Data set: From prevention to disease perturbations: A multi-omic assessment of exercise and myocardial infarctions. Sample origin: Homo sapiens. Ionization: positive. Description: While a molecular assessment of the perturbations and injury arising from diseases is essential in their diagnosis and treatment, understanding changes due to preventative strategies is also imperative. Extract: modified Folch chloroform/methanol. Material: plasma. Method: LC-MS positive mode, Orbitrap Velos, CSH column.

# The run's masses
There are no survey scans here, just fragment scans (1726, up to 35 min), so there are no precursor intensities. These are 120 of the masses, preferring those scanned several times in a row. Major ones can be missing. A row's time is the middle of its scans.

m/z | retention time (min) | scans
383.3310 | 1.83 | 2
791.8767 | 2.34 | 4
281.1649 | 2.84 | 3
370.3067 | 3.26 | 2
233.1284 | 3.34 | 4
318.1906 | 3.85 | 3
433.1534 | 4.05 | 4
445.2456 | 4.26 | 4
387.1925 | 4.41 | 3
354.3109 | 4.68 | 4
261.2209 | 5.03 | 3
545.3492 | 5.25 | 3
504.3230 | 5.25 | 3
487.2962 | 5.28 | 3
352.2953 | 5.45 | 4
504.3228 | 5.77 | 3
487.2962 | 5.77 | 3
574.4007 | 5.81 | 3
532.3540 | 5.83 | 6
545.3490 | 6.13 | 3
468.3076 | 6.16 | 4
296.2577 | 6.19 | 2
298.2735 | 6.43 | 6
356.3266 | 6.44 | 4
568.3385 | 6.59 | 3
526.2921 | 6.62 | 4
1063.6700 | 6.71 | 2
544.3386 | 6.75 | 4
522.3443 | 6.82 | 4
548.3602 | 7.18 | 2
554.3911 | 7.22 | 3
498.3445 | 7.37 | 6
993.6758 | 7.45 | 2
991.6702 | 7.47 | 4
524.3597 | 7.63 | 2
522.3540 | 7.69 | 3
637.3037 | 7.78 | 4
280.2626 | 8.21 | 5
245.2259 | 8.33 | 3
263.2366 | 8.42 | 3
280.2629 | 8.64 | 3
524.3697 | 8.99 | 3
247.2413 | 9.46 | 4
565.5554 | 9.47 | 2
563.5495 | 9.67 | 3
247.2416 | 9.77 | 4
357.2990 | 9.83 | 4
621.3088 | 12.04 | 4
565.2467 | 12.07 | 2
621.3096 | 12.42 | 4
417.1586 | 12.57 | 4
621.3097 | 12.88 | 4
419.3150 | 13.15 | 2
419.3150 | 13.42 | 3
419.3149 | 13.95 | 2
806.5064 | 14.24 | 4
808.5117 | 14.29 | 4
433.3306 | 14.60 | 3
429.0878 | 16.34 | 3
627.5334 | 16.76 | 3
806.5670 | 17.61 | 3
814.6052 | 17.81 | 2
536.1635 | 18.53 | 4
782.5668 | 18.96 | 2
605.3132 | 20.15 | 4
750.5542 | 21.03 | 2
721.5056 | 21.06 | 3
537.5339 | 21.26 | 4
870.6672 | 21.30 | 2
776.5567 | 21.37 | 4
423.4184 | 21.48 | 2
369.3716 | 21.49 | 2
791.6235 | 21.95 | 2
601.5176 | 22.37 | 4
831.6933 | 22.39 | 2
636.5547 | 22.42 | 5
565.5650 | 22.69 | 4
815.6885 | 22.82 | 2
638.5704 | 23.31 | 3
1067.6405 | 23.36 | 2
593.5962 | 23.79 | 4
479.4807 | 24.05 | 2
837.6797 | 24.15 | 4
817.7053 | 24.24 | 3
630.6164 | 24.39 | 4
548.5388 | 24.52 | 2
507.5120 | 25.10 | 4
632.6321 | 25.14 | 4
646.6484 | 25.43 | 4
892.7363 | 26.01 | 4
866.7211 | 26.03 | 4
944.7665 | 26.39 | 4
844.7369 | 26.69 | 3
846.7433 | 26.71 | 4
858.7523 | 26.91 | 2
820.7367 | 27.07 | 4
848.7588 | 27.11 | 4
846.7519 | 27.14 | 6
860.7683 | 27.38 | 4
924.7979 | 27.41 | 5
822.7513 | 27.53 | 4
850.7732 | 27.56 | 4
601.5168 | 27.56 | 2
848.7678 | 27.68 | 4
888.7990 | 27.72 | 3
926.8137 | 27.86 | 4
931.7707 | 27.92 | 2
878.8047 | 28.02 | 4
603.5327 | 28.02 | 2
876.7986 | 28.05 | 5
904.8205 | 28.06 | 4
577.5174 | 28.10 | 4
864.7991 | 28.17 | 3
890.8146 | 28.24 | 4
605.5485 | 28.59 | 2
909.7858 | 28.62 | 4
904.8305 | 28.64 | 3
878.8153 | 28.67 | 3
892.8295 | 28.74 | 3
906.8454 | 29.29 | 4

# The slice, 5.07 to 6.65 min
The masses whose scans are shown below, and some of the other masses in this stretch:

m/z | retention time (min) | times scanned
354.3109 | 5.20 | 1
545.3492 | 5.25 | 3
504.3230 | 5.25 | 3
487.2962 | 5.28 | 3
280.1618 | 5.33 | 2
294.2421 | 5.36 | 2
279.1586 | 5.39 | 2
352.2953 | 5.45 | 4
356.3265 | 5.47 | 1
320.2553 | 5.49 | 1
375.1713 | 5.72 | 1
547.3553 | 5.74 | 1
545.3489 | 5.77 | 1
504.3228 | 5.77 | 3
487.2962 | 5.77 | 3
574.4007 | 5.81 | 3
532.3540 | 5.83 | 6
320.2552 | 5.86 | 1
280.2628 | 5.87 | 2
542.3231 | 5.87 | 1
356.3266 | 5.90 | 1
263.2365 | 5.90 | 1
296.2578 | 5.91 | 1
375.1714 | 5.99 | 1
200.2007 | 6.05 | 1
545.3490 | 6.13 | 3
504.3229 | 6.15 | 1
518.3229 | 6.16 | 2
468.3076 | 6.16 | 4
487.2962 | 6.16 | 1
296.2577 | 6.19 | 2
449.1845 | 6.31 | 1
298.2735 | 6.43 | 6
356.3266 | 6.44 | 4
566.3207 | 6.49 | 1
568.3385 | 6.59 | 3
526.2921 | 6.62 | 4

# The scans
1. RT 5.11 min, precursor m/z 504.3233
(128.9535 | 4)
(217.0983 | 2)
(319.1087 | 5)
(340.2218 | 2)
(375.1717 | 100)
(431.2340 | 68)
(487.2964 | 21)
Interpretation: Losses from the precursor: NH3 to 487.2964. Tentative composition C29H47NO4P+.
Chance of each structure for C29H43O4P [M+NH4]+: CC(C)(C)c1cc2c(c(C(C)(C)C)c1)OP(=O)(O)Oc1c(cc(C(C)(C)C)cc1C(C)(C)C)C2 47%; not listed 53%

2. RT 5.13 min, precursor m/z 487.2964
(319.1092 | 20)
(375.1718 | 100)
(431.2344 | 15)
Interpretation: Losses from the precursor: C4H8 to 431.2344. Tentatively CC(C)(C)c1cc2c(c(C(C)(C)C)c1)OP(=O)(O)Oc1c(cc(C(C)(C)C)cc1C(C)(C)C)C2 (C29H43O4P, [M+H]+). Likely class: Organic phosphoric acids and derivatives.
Chance of each structure for C29H43O4P [M+H]+: CC(C)(C)c1cc2c(c(C(C)(C)C)c1)OP(=O)(O)Oc1c(cc(C(C)(C)C)cc1C(C)(C)C)C2 54%; CC(C)(C)c1ccc2c(C(C)(C)C)c1Cc1c(C(C)(C)C)ccc(c1C(C)(C)C)OP(=O)(O)O2 4%; COP1(=O)Oc2c(cc(C(C)(C)C)cc2C(C)(C)C)-c2cc(C(C)(C)C)cc(C(C)(C)C)c2O1 4%; CC(C)(C)c1cc2c(c(C(C)(C)C)c1)Cc1c(cc(C(C)(C)C)cc1C(C)(C)C)OP(=O)(O)O2 4%; not listed 34%

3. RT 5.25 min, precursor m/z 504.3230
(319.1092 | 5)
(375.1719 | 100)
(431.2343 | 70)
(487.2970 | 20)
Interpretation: Appears at about the same time as scan 2, and together they fit one molecule, C29H43O4P, as [M+H]+ there and [M+NH4]+ here. That would make the ion C29H47NO4P+.
Chance of each structure for C29H43O4P [M+NH4]+: CC(C)(C)c1cc2c(c(C(C)(C)C)c1)OP(=O)(O)Oc1c(cc(C(C)(C)C)cc1C(C)(C)C)C2 47%; not listed 53%

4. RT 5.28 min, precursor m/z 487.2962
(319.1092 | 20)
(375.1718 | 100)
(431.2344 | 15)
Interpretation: Losses from the precursor: C4H8 to 431.2344. Tentatively CC(C)(C)c1cc2c(c(C(C)(C)C)c1)OP(=O)(O)Oc1c(cc(C(C)(C)C)cc1C(C)(C)C)C2 (C29H43O4P, [M+H]+). Likely class: Organic phosphoric acids and derivatives.
Chance of each structure for C29H43O4P [M+H]+: CC(C)(C)c1cc2c(c(C(C)(C)C)c1)OP(=O)(O)Oc1c(cc(C(C)(C)C)cc1C(C)(C)C)C2 54%; CC(C)(C)c1ccc2c(C(C)(C)C)c1Cc1c(C(C)(C)C)ccc(c1C(C)(C)C)OP(=O)(O)O2 4%; COP1(=O)Oc2c(cc(C(C)(C)C)cc2C(C)(C)C)-c2cc(C(C)(C)C)cc(C(C)(C)C)c2O1 4%; CC(C)(C)c1cc2c(c(C(C)(C)C)c1)Cc1c(cc(C(C)(C)C)cc1C(C)(C)C)OP(=O)(O)O2 4%; not listed 34%

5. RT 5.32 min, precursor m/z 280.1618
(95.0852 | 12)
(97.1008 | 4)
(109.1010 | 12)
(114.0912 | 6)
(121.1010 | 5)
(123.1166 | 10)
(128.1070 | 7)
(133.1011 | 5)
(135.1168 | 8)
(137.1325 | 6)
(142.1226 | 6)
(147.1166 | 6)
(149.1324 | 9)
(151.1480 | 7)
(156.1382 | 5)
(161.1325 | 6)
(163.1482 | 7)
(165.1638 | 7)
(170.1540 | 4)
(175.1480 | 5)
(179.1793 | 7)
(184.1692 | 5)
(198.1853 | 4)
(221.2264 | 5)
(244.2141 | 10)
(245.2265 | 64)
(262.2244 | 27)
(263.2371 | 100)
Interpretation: Small ions: 128.1070 C7H14NO+, 123.1166 C9H15+, 114.0912 C6H12NO+, 109.1010 C8H13+, 95.0852 C7H11+.

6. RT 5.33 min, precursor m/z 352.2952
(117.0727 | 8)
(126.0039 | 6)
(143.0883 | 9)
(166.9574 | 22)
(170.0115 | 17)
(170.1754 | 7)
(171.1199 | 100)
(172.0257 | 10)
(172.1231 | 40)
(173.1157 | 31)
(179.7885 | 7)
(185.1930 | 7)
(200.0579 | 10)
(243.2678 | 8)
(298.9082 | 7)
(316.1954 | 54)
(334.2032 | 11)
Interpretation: Tentative composition C20H38N3O2+. A better scan would help confirm this.

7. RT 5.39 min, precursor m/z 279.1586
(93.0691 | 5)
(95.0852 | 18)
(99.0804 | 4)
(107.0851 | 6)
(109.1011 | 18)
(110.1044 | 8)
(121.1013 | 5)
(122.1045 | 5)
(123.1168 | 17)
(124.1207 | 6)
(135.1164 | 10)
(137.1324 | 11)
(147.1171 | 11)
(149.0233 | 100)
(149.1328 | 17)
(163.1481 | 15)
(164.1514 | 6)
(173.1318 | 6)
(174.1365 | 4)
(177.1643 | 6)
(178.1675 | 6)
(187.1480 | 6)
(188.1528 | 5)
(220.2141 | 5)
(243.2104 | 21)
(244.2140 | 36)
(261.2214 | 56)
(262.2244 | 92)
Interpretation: Losses from the precursor: C5H8O4 to 147.1171. Likely formula C16H22O4 ([M+H]+, ion C16H23O4+). Likely class: Benzene and substituted derivatives.
Chance of each structure for C16H22O4 [M+H]+: Dibutyl phthalate, CCCCOC(=O)c1ccccc1C(=O)OCCCC 14%; Diisobutyl phthalate, CC(C)COC(=O)c1ccccc1C(=O)OCC(C)C 11%; MEHP, CCCCC(CC)COC(=O)c1ccccc1C(=O)O 4%; Octyl hydrogen phthalate, CCCCCCCCOC(=O)c1ccccc1C(=O)O 3%; not listed 68%

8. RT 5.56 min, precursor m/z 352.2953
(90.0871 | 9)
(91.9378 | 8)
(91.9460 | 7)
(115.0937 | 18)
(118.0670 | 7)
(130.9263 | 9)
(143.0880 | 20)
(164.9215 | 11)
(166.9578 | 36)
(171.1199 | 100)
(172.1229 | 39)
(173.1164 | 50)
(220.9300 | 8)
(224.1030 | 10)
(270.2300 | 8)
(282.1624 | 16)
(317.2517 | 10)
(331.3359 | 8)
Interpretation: Tentative composition C20H38N3O2+. A better scan would help confirm this.

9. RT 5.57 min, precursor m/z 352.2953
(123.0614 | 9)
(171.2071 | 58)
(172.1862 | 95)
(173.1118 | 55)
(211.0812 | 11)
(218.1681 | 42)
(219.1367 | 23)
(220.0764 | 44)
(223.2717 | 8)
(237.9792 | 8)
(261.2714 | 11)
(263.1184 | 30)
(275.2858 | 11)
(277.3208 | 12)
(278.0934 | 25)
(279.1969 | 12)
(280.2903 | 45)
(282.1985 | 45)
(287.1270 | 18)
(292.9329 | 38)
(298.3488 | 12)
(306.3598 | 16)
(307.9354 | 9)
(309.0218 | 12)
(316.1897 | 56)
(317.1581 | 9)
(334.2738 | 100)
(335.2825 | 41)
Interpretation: Tentative composition C20H38N3O2+. A better scan would help confirm this. Some main peaks are unassigned, so the spectrum may be mixed.

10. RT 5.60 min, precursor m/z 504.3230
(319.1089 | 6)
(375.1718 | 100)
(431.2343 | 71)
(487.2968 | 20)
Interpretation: Losses from the precursor: NH3 to 487.2968. Tentative composition C29H47NO4P+.
Chance of each structure for C29H43O4P [M+NH4]+: CC(C)(C)c1cc2c(c(C(C)(C)C)c1)OP(=O)(O)Oc1c(cc(C(C)(C)C)cc1C(C)(C)C)C2 47%; not listed 53%

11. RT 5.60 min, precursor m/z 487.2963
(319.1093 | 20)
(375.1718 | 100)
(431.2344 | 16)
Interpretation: Losses from the precursor: C4H8 to 431.2344. Tentatively CC(C)(C)c1cc2c(c(C(C)(C)C)c1)OP(=O)(O)Oc1c(cc(C(C)(C)C)cc1C(C)(C)C)C2 (C29H43O4P, [M+H]+). Likely class: Organic phosphoric acids and derivatives.
Chance of each structure for C29H43O4P [M+H]+: CC(C)(C)c1cc2c(c(C(C)(C)C)c1)OP(=O)(O)Oc1c(cc(C(C)(C)C)cc1C(C)(C)C)C2 54%; CC(C)(C)c1ccc2c(C(C)(C)C)c1Cc1c(C(C)(C)C)ccc(c1C(C)(C)C)OP(=O)(O)O2 4%; COP1(=O)Oc2c(cc(C(C)(C)C)cc2C(C)(C)C)-c2cc(C(C)(C)C)cc(C(C)(C)C)c2O1 4%; CC(C)(C)c1cc2c(c(C(C)(C)C)c1)Cc1c(cc(C(C)(C)C)cc1C(C)(C)C)OP(=O)(O)O2 4%; not listed 34%

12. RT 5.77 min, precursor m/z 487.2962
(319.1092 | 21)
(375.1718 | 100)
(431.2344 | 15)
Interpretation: Losses from the precursor: C4H8 to 431.2344. Tentatively CC(C)(C)c1cc2c(c(C(C)(C)C)c1)OP(=O)(O)Oc1c(cc(C(C)(C)C)cc1C(C)(C)C)C2 (C29H43O4P, [M+H]+). Likely class: Organic phosphoric acids and derivatives.
Chance of each structure for C29H43O4P [M+H]+: CC(C)(C)c1cc2c(c(C(C)(C)C)c1)OP(=O)(O)Oc1c(cc(C(C)(C)C)cc1C(C)(C)C)C2 54%; CC(C)(C)c1ccc2c(C(C)(C)C)c1Cc1c(C(C)(C)C)ccc(c1C(C)(C)C)OP(=O)(O)O2 4%; COP1(=O)Oc2c(cc(C(C)(C)C)cc2C(C)(C)C)-c2cc(C(C)(C)C)cc(C(C)(C)C)c2O1 4%; CC(C)(C)c1cc2c(c(C(C)(C)C)c1)Cc1c(cc(C(C)(C)C)cc1C(C)(C)C)OP(=O)(O)O2 4%; not listed 34%

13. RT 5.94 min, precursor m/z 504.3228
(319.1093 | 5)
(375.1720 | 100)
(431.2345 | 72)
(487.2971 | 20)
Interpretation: This mass peaks at the same time as that of scan 11, and the two masses fit one molecule, C29H43O4P, as [M+H]+ there and [M+NH4]+ here. That would make the ion C29H47NO4P+.
Chance of each structure for C29H43O4P [M+NH4]+: CC(C)(C)c1cc2c(c(C(C)(C)C)c1)OP(=O)(O)Oc1c(cc(C(C)(C)C)cc1C(C)(C)C)C2 47%; not listed 53%

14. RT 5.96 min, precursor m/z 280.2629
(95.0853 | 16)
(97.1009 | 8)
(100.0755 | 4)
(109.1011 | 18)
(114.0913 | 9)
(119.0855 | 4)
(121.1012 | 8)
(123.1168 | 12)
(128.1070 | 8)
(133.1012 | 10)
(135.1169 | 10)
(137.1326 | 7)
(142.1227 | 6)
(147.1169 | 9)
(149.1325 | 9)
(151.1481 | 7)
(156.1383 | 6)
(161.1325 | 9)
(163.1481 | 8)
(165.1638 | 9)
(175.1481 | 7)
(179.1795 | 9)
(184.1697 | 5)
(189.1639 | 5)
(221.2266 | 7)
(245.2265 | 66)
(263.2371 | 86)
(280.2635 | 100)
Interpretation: Losses from the precursor: NH3 to 263.2371, H2O + NH3 to 245.2265. A weak lead: FA 18:2 amide, C18H33NO, [M+H]+.

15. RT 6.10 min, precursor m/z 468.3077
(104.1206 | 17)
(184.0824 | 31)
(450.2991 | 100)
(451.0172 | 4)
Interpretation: Losses from the precursor: H2O to 450.2991. Tentative composition C22H47NO7P+. Likely class: Glycerophospholipids.

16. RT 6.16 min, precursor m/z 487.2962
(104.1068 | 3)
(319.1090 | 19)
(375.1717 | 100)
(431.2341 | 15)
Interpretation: Losses from the precursor: C4H8 to 431.2341. Tentatively CC(C)(C)c1cc2c(c(C(C)(C)C)c1)OP(=O)(O)Oc1c(cc(C(C)(C)C)cc1C(C)(C)C)C2 (C29H43O4P, [M+H]+). Likely class: Organic phosphoric acids and derivatives.
Chance of each structure for C29H43O4P [M+H]+: CC(C)(C)c1cc2c(c(C(C)(C)C)c1)OP(=O)(O)Oc1c(cc(C(C)(C)C)cc1C(C)(C)C)C2 53%; CC(C)(C)c1ccc2c(C(C)(C)C)c1Cc1c(C(C)(C)C)ccc(c1C(C)(C)C)OP(=O)(O)O2 4%; COP1(=O)Oc2c(cc(C(C)(C)C)cc2C(C)(C)C)-c2cc(C(C)(C)C)cc(C(C)(C)C)c2O1 4%; CC(C)(C)c1cc2c(c(C(C)(C)C)c1)Cc1c(cc(C(C)(C)C)cc1C(C)(C)C)OP(=O)(O)O2 4%; not listed 35%

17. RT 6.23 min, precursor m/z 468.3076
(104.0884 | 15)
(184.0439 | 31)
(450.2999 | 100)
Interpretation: The ion is C22H47NO7P+. A better scan would help confirm this.

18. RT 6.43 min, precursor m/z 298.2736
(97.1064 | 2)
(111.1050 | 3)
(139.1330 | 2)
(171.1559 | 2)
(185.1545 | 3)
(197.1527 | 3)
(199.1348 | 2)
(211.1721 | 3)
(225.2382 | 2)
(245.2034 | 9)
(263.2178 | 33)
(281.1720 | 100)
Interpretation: Tentative composition C18H36NO2+. Some main peaks are unassigned, so the spectrum may be mixed.

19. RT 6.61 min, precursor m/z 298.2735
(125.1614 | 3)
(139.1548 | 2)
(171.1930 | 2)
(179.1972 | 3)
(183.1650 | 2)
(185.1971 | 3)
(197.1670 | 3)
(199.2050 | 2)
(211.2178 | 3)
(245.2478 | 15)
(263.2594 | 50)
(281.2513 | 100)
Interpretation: Tentative composition C18H36NO2+.

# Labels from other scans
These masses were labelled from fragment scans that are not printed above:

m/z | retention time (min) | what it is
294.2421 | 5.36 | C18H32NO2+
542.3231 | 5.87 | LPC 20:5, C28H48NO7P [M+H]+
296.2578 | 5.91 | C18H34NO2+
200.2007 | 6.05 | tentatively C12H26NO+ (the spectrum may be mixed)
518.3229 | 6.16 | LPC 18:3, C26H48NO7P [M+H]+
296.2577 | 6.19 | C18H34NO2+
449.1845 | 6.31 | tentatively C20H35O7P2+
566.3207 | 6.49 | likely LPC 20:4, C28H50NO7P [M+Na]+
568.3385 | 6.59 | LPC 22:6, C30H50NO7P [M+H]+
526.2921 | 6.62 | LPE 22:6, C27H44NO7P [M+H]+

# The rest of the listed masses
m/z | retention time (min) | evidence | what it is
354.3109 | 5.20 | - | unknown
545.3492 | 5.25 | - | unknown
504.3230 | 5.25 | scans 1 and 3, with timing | probably [M+NH4]+ of the molecule that gives 487.2962 (C29H43O4P), usually a lab contaminant
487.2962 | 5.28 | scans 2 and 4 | tentatively CC(C)(C)c1cc2c(c(C(C)(C)C)c1)OP(=O)(O)Oc1c(cc(C(C)(C)C)cc1C(C)(C)C)C2, C29H43O4P [M+H]+, usually a lab contaminant
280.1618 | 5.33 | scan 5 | unknown
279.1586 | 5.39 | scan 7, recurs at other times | probably C16H22O4 [M+H]+ (perhaps background, or a peak's tail)
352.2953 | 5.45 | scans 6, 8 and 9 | tentatively C20H38N3O2+
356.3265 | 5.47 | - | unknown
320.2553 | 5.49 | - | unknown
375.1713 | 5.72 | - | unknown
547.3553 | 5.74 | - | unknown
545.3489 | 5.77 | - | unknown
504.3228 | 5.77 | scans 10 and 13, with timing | probably [M+NH4]+ of the molecule that gives 487.2962 (C29H43O4P), usually a lab contaminant
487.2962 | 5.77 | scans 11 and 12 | tentatively CC(C)(C)c1cc2c(c(C(C)(C)C)c1)OP(=O)(O)Oc1c(cc(C(C)(C)C)cc1C(C)(C)C)C2, C29H43O4P [M+H]+, usually a lab contaminant
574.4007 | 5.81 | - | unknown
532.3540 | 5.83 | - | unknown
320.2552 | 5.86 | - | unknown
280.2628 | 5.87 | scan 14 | tentatively FA 18:2 amide, C18H33NO [M+H]+
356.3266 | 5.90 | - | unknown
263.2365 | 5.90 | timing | probably [M+H-NH3]+ of the molecule that gives 280.2628 (tentatively FA 18:2 amide)
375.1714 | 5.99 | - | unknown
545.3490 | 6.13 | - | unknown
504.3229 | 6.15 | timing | probably [M+NH4]+ of the molecule that gives 487.2962 (C29H43O4P), usually a lab contaminant
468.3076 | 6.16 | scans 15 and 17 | tentatively C22H47NO7P+
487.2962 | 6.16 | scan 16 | tentatively CC(C)(C)c1cc2c(c(C(C)(C)C)c1)OP(=O)(O)Oc1c(cc(C(C)(C)C)cc1C(C)(C)C)C2, C29H43O4P [M+H]+, usually a lab contaminant
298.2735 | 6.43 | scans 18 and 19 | tentatively C18H36NO2+ (the spectrum may be mixed)
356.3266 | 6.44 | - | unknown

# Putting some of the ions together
- At 5.28 min, 2 masses probably come from one molecule, tentatively CC(C)(C)c1cc2c(c(C(C)(C)C)c1)OP(=O)(O)Oc1c(cc(C(C)(C)C)cc1C(C)(C)C)C2 (C29H43O4P), usually a lab contaminant: 487.2962 [M+H]+ and 504.3230 [M+NH4]+.
- At 5.77 min, 2 masses probably come from one molecule, tentatively CC(C)(C)c1cc2c(c(C(C)(C)C)c1)OP(=O)(O)Oc1c(cc(C(C)(C)C)cc1C(C)(C)C)C2 (C29H43O4P), usually a lab contaminant: 487.2962 [M+H]+ and 504.3228 [M+NH4]+.
- At 5.87 min, 2 masses probably come from one molecule, tentatively FA 18:2 amide (C18H33NO): 280.2628 [M+H]+ and 263.2365 [M+H-NH3]+.
- At 6.16 min, 2 masses probably come from one molecule, tentatively CC(C)(C)c1cc2c(c(C(C)(C)C)c1)OP(=O)(O)Oc1c(cc(C(C)(C)C)cc1C(C)(C)C)C2 (C29H43O4P), usually a lab contaminant: 487.2962 [M+H]+ and 504.3229 [M+NH4]+.